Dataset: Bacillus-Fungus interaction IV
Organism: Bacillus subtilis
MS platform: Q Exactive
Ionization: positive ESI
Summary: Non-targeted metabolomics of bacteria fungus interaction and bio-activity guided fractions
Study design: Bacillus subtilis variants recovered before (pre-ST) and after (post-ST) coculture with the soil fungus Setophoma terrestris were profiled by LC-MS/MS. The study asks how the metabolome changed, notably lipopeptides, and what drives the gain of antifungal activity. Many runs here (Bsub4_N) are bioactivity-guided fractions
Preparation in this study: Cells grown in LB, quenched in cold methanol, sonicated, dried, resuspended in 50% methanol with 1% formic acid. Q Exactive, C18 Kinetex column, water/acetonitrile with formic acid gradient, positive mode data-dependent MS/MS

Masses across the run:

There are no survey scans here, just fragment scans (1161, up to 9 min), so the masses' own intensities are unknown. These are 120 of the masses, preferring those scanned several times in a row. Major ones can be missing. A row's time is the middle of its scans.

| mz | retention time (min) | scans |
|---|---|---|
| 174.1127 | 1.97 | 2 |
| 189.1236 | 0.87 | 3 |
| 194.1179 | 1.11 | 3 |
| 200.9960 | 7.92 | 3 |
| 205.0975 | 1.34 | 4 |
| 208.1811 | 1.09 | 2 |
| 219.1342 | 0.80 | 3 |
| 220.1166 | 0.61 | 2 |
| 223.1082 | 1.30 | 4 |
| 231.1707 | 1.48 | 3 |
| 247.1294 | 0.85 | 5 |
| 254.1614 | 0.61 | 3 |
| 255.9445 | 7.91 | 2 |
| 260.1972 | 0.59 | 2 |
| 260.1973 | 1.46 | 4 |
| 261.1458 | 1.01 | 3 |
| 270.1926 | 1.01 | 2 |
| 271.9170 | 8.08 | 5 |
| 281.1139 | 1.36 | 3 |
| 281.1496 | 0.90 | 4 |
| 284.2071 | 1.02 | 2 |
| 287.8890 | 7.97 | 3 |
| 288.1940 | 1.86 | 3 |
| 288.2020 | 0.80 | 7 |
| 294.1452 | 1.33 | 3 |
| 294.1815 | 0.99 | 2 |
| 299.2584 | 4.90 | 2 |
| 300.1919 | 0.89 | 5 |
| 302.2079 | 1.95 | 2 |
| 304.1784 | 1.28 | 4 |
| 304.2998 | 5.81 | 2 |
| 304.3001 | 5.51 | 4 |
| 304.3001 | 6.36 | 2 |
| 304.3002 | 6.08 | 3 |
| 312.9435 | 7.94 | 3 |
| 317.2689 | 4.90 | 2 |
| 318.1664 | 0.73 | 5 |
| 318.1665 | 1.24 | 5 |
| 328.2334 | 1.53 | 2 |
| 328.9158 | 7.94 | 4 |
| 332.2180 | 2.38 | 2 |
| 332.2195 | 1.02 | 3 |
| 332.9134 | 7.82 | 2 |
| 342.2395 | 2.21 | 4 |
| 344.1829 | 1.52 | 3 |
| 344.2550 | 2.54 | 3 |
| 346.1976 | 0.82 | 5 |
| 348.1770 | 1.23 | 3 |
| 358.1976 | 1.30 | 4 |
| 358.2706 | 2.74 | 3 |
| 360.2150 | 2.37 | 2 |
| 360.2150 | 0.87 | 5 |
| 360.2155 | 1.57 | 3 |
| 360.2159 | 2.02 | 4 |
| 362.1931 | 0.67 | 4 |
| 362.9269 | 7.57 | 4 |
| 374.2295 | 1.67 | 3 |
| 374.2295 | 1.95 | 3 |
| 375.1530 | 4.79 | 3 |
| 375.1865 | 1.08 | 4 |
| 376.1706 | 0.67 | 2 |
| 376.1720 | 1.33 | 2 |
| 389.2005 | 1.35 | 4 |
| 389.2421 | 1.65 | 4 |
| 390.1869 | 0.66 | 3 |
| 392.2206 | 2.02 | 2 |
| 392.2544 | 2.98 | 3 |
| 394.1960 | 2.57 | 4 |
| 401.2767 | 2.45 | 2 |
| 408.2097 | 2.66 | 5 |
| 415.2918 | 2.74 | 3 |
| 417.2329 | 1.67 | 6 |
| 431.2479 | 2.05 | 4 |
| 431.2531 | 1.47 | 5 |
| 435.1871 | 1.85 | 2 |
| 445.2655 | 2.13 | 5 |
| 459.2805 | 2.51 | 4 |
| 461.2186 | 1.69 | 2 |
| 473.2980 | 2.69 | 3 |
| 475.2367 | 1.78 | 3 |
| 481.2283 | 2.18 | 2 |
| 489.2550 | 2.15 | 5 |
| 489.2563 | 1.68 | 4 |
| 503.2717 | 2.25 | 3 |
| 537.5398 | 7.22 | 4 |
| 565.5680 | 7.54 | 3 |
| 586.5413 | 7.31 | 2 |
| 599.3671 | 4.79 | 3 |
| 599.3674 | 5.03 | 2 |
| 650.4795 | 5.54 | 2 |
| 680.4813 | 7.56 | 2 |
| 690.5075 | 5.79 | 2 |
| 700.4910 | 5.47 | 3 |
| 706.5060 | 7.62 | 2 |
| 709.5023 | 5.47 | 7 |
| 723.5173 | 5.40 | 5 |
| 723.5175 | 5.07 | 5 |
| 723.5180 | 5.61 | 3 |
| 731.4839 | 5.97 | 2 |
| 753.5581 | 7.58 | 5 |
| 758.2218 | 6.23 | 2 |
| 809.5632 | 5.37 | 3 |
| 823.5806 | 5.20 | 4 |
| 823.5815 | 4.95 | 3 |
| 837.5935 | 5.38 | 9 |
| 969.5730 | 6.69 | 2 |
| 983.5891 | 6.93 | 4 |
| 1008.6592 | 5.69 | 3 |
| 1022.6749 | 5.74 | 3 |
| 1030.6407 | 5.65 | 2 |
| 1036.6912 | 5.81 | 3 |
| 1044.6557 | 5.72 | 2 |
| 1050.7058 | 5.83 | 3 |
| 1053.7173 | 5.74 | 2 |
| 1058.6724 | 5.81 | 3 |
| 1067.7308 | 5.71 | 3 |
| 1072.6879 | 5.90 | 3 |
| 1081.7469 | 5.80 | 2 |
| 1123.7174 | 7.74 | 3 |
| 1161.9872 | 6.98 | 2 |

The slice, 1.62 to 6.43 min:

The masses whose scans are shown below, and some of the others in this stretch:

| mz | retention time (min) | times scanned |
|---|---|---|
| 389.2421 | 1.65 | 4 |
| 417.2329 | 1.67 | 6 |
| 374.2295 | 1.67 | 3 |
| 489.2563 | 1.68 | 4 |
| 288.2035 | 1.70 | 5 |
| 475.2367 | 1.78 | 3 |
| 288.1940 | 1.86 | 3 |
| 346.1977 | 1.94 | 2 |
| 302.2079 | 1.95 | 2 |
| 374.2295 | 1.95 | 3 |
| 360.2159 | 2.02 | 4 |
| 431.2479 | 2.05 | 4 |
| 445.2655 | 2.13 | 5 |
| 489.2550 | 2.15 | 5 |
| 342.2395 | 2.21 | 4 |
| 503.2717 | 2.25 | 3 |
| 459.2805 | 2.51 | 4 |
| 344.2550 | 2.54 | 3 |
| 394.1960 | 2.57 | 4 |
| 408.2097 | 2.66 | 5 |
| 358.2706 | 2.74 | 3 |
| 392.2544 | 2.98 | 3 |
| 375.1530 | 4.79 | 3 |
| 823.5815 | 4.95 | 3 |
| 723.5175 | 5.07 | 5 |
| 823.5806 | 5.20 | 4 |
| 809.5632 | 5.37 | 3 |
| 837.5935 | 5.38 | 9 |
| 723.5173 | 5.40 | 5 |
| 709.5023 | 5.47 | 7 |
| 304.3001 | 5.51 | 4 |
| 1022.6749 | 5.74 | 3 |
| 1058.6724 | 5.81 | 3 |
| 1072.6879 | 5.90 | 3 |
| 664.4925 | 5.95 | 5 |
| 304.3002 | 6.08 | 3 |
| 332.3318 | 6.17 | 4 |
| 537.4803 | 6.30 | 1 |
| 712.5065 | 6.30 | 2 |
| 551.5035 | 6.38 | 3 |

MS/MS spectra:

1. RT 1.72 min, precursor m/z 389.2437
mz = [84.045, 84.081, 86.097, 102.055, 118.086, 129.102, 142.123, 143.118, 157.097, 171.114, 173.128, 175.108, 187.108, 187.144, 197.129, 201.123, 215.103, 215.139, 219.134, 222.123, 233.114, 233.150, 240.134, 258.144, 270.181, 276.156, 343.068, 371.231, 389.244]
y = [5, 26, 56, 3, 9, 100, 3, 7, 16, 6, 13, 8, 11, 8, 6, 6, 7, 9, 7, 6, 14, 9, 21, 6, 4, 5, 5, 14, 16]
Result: Level 4: C22H32N2O4 | [M+H]+.
Peaks:
  84.045 C4H6NO+
  84.081 C5H10N+
  86.097 C5H12N+
  118.086 C5H12NO2+
  129.102 C6H13N2O+
  143.118 C7H15N2O+
  157.097 C7H13N2O2+
  171.114 C8H15N2O2+
  173.128 C8H17N2O2+
  175.108 C7H15N2O3+
  187.108 C8H15N2O3+
  187.144 C9H19N2O2+
  197.129 C10H17N2O2+
  201.123 C9H17N2O3+
  215.103 C9H15N2O4+
  215.139 C10H19N2O3+
  219.134 C9H19N2O4+
  233.150 C10H21N2O4+
  389.244 C22H33N2O4+ (precursor)

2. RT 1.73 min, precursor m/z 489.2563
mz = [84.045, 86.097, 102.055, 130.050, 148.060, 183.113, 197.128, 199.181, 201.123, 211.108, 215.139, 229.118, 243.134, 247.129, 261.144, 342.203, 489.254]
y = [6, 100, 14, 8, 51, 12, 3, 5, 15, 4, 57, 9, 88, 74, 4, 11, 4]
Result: C21H37N4O9+; most likely C21H36N4O9 as [M+H]+. No structure assigned. (p = 1.00). Class: Polypeptides.
Peaks:
  84.045 C4H6NO+
  86.097 C5H12N+
  102.055 C4H8NO2+
  130.050 C5H8NO3+
  148.060 C5H10NO4+
  183.113 C9H15N2O2+
  199.181 C11H23N2O+
  201.123 C9H17N2O3+
  211.108 C10H15N2O3+
  215.139 C10H19N2O3+
  229.118 C10H17N2O4+
  243.134 C11H19N2O4+
  247.129 C10H19N2O5+
  261.144 C11H21N2O5+
  342.203 C16H28N3O5+
  489.254 C21H37N4O9+ (precursor)

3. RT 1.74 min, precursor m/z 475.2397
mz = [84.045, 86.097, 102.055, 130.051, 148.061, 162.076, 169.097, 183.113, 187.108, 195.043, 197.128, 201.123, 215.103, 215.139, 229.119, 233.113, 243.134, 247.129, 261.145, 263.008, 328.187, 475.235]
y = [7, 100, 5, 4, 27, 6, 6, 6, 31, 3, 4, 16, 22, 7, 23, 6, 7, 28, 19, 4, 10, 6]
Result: C20H35N4O9+; most likely C20H34N4O9 as [M+H]+. No structure assigned. (p = 0.99).
Peaks:
  84.045 C4H6NO+
  86.097 C5H12N+
  102.055 C4H8NO2+
  130.051 C5H8NO3+
  148.061 C5H10NO4+
  162.076 C6H12NO4+
  169.097 C8H13N2O2+
  183.113 C9H15N2O2+
  187.108 C8H15N2O3+
  201.123 C9H17N2O3+
  215.103 C9H15N2O4+
  215.139 C10H19N2O3+
  229.119 C10H17N2O4+
  233.113 C9H17N2O5+
  243.134 C11H19N2O4+
  247.129 C10H19N2O5+
  261.145 C11H21N2O5+
  328.187 C15H26N3O5+
  475.235 C20H35N4O9+ (precursor)

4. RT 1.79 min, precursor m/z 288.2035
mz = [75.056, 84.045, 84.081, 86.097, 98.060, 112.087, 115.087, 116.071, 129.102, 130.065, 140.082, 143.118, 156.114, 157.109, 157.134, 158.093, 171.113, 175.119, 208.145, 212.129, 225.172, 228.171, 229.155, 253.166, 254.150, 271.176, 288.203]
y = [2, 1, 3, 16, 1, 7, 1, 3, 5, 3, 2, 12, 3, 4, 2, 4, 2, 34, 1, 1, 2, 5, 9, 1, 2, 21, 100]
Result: C12H25N5O3, [M+H]+: isoleucylarginine or an isomer (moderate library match). CCC(C)C(N)C(=O)NC(CCCN=C(N)N)C(=O)O.
Peaks:
  84.045 C4H6NO+
  84.081 C5H10N+
  86.097 C5H12N+
  98.060 C5H8NO+
  112.087 C5H10N3+
  115.087 C5H11N2O+
  116.071 C5H10NO2+
  129.102 C6H13N2O+
  130.065 C9H8N+
  143.118 C7H15N2O+
  156.114 C7H14N3O+
  157.109 C6H13N4O+
  158.093 C6H12N3O2+
  175.119 C6H15N4O2+
  228.171 C11H22N3O2+ (loss of CH4N2O)
  229.155 C11H21N2O3+ (loss of CH5N3)
  253.166 C12H21N4O2+ (loss of H2O + NH3)
  271.176 C12H23N4O3+ (loss of NH3)
  288.203 C12H26N5O3+ (precursor)

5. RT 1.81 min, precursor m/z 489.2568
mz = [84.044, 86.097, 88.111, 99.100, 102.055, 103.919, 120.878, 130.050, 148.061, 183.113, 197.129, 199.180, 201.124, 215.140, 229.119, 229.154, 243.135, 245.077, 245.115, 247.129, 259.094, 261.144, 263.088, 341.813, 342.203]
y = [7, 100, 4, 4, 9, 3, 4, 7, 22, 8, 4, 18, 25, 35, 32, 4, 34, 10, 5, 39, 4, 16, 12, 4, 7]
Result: C21H37N4O9+; most likely C21H36N4O9 as [M+H]+. No structure assigned. (p = 0.98). Class: Polypeptides.
Peaks:
  84.044 C4H6NO+
  86.097 C5H12N+
  102.055 C4H8NO2+
  130.050 C5H8NO3+
  148.061 C5H10NO4+
  183.113 C9H15N2O2+
  197.129 C10H17N2O2+
  199.180 C11H23N2O+
  201.124 C9H17N2O3+
  215.140 C10H19N2O3+
  229.119 C10H17N2O4+
  243.135 C11H19N2O4+
  245.077 C9H13N2O6+
  247.129 C10H19N2O5+
  259.094 C10H15N2O6+
  261.144 C11H21N2O5+
  263.088 C9H15N2O7+
  342.203 C16H28N3O5+

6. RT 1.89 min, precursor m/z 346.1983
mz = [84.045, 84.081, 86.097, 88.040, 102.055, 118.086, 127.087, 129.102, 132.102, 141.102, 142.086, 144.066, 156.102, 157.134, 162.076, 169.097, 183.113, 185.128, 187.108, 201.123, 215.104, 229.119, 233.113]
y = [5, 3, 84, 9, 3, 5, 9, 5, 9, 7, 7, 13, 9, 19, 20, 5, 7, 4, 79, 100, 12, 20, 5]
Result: C15H28N3O6+; most likely C15H27N3O6 as [M+H]+. No structure assigned. (p = 0.97). Class: Polypeptides.
Peaks:
  84.045 C4H6NO+
  86.097 C5H12N+
  88.040 C3H6NO2+
  118.086 C5H12NO2+
  127.087 C6H11N2O+
  129.102 C6H13N2O+
  132.102 C6H14NO2+
  141.102 C7H13N2O+
  142.086 C7H12NO2+
  144.066 C6H10NO3+
  156.102 C8H14NO2+
  157.134 C8H17N2O+
  162.076 C6H12NO4+
  169.097 C8H13N2O2+
  183.113 C9H15N2O2+
  187.108 C8H15N2O3+
  201.123 C9H17N2O3+
  215.104 C9H15N2O4+
  229.119 C10H17N2O4+
  233.113 C9H17N2O5+
Structure candidates for C15H27N3O6 [M+H]+, most likely first:
  Val-Asp-Ile, CCC(C)C(NC(=O)C(CC(=O)O)NC(=O)C(N)C(C)C)C(=O)O (6%)
  Asp-Val-Ile, CCC(C)C(NC(=O)C(NC(=O)C(N)CC(=O)O)C(C)C)C(=O)O (4%)
  Leu-Asp-Val, CC(C)CC(N)C(=O)NC(CC(=O)O)C(=O)NC(C(=O)O)C(C)C (4%)
  Val-Asp-Leu, CC(C)CC(NC(=O)C(CC(=O)O)NC(=O)C(N)C(C)C)C(=O)O (3%)
  Asp-Val-Leu, CC(C)CC(NC(=O)C(NC(=O)C(N)CC(=O)O)C(C)C)C(=O)O (3%)
  something else (80%)

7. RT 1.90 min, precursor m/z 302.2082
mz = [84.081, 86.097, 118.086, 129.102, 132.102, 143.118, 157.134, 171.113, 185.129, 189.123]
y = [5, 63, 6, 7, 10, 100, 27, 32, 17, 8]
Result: C14H28N3O4+; most likely C14H27N3O4 as [M+H]+. No structure assigned. (p = 1.00).
Peaks:
  84.081 C5H10N+
  86.097 C5H12N+
  118.086 C5H12NO2+
  129.102 C6H13N2O+
  132.102 C6H14NO2+
  143.118 C7H15N2O+
  157.134 C8H17N2O+
  171.113 C8H15N2O2+
  185.129 C9H17N2O2+
  189.123 C8H17N2O3+
Structure candidates for C14H27N3O4 [M+H]+, most likely first:
  Ala-Val-Leu, CC(C)CC(NC(=O)C(NC(=O)C(C)N)C(C)C)C(=O)O (9%)
  Ala-Val-Ile, CCC(C)C(NC(=O)C(NC(=O)C(C)N)C(C)C)C(=O)O (6%)
  something else (85%)

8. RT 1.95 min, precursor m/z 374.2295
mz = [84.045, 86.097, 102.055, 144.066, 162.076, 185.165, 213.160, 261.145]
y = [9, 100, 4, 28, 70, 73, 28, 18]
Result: C17H32N3O6+; most likely C17H31N3O6 as [M+H]+. No structure assigned. (p = 1.00).
Peaks:
  84.045 C4H6NO+
  86.097 C5H12N+
  102.055 C4H8NO2+
  144.066 C6H10NO3+
  162.076 C6H12NO4+
  185.165 C10H21N2O+
  213.160 C11H21N2O2+
  261.145 C11H21N2O5+

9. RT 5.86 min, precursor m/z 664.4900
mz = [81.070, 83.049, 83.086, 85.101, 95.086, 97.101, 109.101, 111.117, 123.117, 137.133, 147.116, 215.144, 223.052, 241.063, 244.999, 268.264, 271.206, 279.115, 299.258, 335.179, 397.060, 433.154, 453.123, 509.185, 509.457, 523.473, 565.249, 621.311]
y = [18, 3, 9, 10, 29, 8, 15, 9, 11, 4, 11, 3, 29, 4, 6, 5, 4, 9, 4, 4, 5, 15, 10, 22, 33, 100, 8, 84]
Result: Lipid: PE 30:0 (C35H70NO8P, [M+H]+).
Peaks:
  81.070 C6H9+
  83.086 C6H11+
  85.101 C6H13+
  95.086 C7H11+
  97.101 C7H13+
  109.101 C8H13+
  111.117 C8H15+
  123.117 C9H15+
  137.133 C10H17+
  147.116 C11H15+
  223.052 C11H12O3P+
  241.063 C11H14O4P+
  268.264 C17H34NO+
  271.206 C19H27O+
  279.115 C15H20O3P+
  509.457 C32H61O4+
  523.473 C33H63O4+

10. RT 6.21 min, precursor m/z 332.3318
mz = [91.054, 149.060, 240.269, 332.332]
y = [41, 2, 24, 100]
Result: [M]+ of C23H42N; a weak lead is Benzyl-dimethyl-tetradecylammonium, CCCCCCCCCCCCCC[N+](C)(C)Cc1ccccc1 or something close to it. (p = 0.60). Class: Benzene and substituted derivatives.
Peaks:
  91.054 C7H7+
  240.269 C16H34N+ (loss of C7H8)
  332.332 C23H42N+ (precursor)

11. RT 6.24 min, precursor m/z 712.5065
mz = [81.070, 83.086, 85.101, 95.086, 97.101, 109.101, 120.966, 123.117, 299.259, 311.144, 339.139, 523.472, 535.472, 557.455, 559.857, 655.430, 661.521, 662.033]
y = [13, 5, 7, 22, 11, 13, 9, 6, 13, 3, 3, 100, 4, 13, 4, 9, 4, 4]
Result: Small ions: 123.117 C9H15+, 109.101 C8H13+, 97.101 C7H13+, 95.086 C7H11+, 85.101 C6H13+, 83.086 C6H11+, 81.070 C6H9+. Ranked ion formulas (unconfirmed): C45H66N3O4+ 0.09. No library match.

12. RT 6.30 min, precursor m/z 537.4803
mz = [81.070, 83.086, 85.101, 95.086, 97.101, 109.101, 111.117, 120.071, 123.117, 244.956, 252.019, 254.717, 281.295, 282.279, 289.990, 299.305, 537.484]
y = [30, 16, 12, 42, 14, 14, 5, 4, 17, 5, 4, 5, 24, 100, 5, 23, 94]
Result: Small ions: 123.117 C9H15+, 109.101 C8H13+, 97.101 C7H13+, 95.086 C7H11+, 85.101 C6H13+, 83.086 C6H11+, 81.070 C6H9+. Ranked ion formulas (unconfirmed): C36H61N2O+ 0.34. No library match.

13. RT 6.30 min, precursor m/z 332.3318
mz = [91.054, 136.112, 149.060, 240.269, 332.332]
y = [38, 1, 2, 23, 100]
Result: [M]+ of C23H42N; a weak lead is Benzyl-dimethyl-tetradecylammonium, CCCCCCCCCCCCCC[N+](C)(C)Cc1ccccc1 or something close to it. (p = 0.60).
Peaks:
  91.054 C7H7+
  240.269 C16H34N+ (loss of C7H8)
  332.332 C23H42N+ (precursor)

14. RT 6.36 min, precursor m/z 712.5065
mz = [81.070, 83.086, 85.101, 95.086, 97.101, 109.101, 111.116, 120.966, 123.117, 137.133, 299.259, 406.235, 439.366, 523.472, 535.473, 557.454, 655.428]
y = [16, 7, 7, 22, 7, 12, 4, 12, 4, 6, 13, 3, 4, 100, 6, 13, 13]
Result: Small ions: 137.133 C10H17+, 109.101 C8H13+, 97.101 C7H13+, 95.086 C7H11+, 85.101 C6H13+, 83.086 C6H11+, 81.070 C6H9+. Ranked ion formulas (unconfirmed): C45H66N3O4+ 0.22. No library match.

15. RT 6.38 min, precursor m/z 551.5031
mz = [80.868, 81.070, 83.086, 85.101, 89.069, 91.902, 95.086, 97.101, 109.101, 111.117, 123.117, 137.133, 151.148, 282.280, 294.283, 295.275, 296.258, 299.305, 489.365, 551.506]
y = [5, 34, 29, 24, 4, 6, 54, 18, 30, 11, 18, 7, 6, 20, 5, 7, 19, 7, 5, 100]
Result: Best ion formula, uncertain: C35H67O4+.
Peaks:
  81.070 C6H9+
  83.086 C6H11+
  85.101 C6H13+
  95.086 C7H11+
  97.101 C7H13+
  109.101 C8H13+
  111.117 C8H15+
  123.117 C9H15+
  137.133 C10H17+
  151.148 C11H19+
  551.506 C35H67O4+ (precursor)

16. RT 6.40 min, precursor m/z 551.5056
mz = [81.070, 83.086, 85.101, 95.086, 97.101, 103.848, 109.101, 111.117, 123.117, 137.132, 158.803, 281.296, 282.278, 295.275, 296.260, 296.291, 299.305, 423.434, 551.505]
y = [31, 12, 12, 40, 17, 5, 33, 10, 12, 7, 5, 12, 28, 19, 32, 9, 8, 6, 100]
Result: Best ion formula, uncertain: C35H67O4+. (p = 0.52).
Peaks:
  81.070 C6H9+
  83.086 C6H11+
  85.101 C6H13+
  95.086 C7H11+
  97.101 C7H13+
  109.101 C8H13+
  111.117 C8H15+
  123.117 C9H15+
  137.132 C10H17+
  551.505 C35H67O4+ (precursor)

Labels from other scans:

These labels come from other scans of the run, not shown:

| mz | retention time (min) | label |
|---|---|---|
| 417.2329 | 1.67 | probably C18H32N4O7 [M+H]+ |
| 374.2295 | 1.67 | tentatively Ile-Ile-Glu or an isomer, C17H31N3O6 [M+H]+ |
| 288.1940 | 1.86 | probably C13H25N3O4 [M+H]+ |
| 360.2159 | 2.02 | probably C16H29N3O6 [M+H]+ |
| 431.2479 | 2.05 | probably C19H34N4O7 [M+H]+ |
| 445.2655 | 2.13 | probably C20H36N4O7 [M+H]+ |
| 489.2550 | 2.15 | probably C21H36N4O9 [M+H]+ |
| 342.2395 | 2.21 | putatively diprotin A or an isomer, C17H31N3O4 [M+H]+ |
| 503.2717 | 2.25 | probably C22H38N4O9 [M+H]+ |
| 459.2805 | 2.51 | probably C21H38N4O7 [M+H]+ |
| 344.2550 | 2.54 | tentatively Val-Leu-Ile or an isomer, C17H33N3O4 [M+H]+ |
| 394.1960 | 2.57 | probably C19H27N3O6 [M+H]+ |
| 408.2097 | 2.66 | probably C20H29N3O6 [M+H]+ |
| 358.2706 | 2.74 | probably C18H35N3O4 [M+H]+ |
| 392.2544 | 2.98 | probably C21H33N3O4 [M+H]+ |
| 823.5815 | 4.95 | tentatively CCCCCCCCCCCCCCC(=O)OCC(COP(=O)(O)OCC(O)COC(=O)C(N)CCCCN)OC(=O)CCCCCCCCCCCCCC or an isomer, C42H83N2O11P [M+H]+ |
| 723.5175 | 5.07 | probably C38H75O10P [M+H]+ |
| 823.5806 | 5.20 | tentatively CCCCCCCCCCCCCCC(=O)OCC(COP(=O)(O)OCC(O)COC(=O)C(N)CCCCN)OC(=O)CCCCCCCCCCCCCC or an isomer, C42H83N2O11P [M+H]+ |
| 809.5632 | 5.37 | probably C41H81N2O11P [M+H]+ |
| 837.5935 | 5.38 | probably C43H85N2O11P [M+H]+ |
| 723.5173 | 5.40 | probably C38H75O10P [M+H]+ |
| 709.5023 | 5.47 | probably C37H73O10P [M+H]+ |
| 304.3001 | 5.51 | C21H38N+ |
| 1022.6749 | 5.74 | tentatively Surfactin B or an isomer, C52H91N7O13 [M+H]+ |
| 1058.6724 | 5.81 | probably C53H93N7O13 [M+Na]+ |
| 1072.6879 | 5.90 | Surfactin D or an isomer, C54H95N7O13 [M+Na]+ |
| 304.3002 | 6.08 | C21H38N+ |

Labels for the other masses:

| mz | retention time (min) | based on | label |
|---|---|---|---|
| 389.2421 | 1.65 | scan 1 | probably C22H32N2O4 [M+H]+ |
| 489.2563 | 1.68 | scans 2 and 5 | probably C21H36N4O9 [M+H]+ |
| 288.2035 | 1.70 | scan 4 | tentatively isoleucylarginine or an isomer, C12H25N5O3 [M+H]+ |
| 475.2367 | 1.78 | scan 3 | probably C20H34N4O9 [M+H]+ |
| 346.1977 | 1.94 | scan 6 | probably C15H27N3O6 [M+H]+ |
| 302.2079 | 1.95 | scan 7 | probably C14H27N3O4 [M+H]+ |
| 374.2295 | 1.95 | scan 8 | probably C17H31N3O6 [M+H]+ |
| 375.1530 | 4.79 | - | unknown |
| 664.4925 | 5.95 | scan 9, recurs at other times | PE 30:0, C35H70NO8P [M+H]+ (perhaps background, or a peak's tail) |
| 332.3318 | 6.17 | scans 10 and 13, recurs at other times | tentatively Benzyl-dimethyl-tetradecylammonium or an isomer, C23H42N [M]+, usually a lab contaminant (perhaps background, or a peak's tail) |
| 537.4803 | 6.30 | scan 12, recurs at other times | unknown (perhaps background, or a peak's tail) |
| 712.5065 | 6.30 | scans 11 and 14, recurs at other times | unknown (perhaps background, or a peak's tail) |
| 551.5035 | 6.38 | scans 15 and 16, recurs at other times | tentatively C35H67O4+ (perhaps background, or a peak's tail) |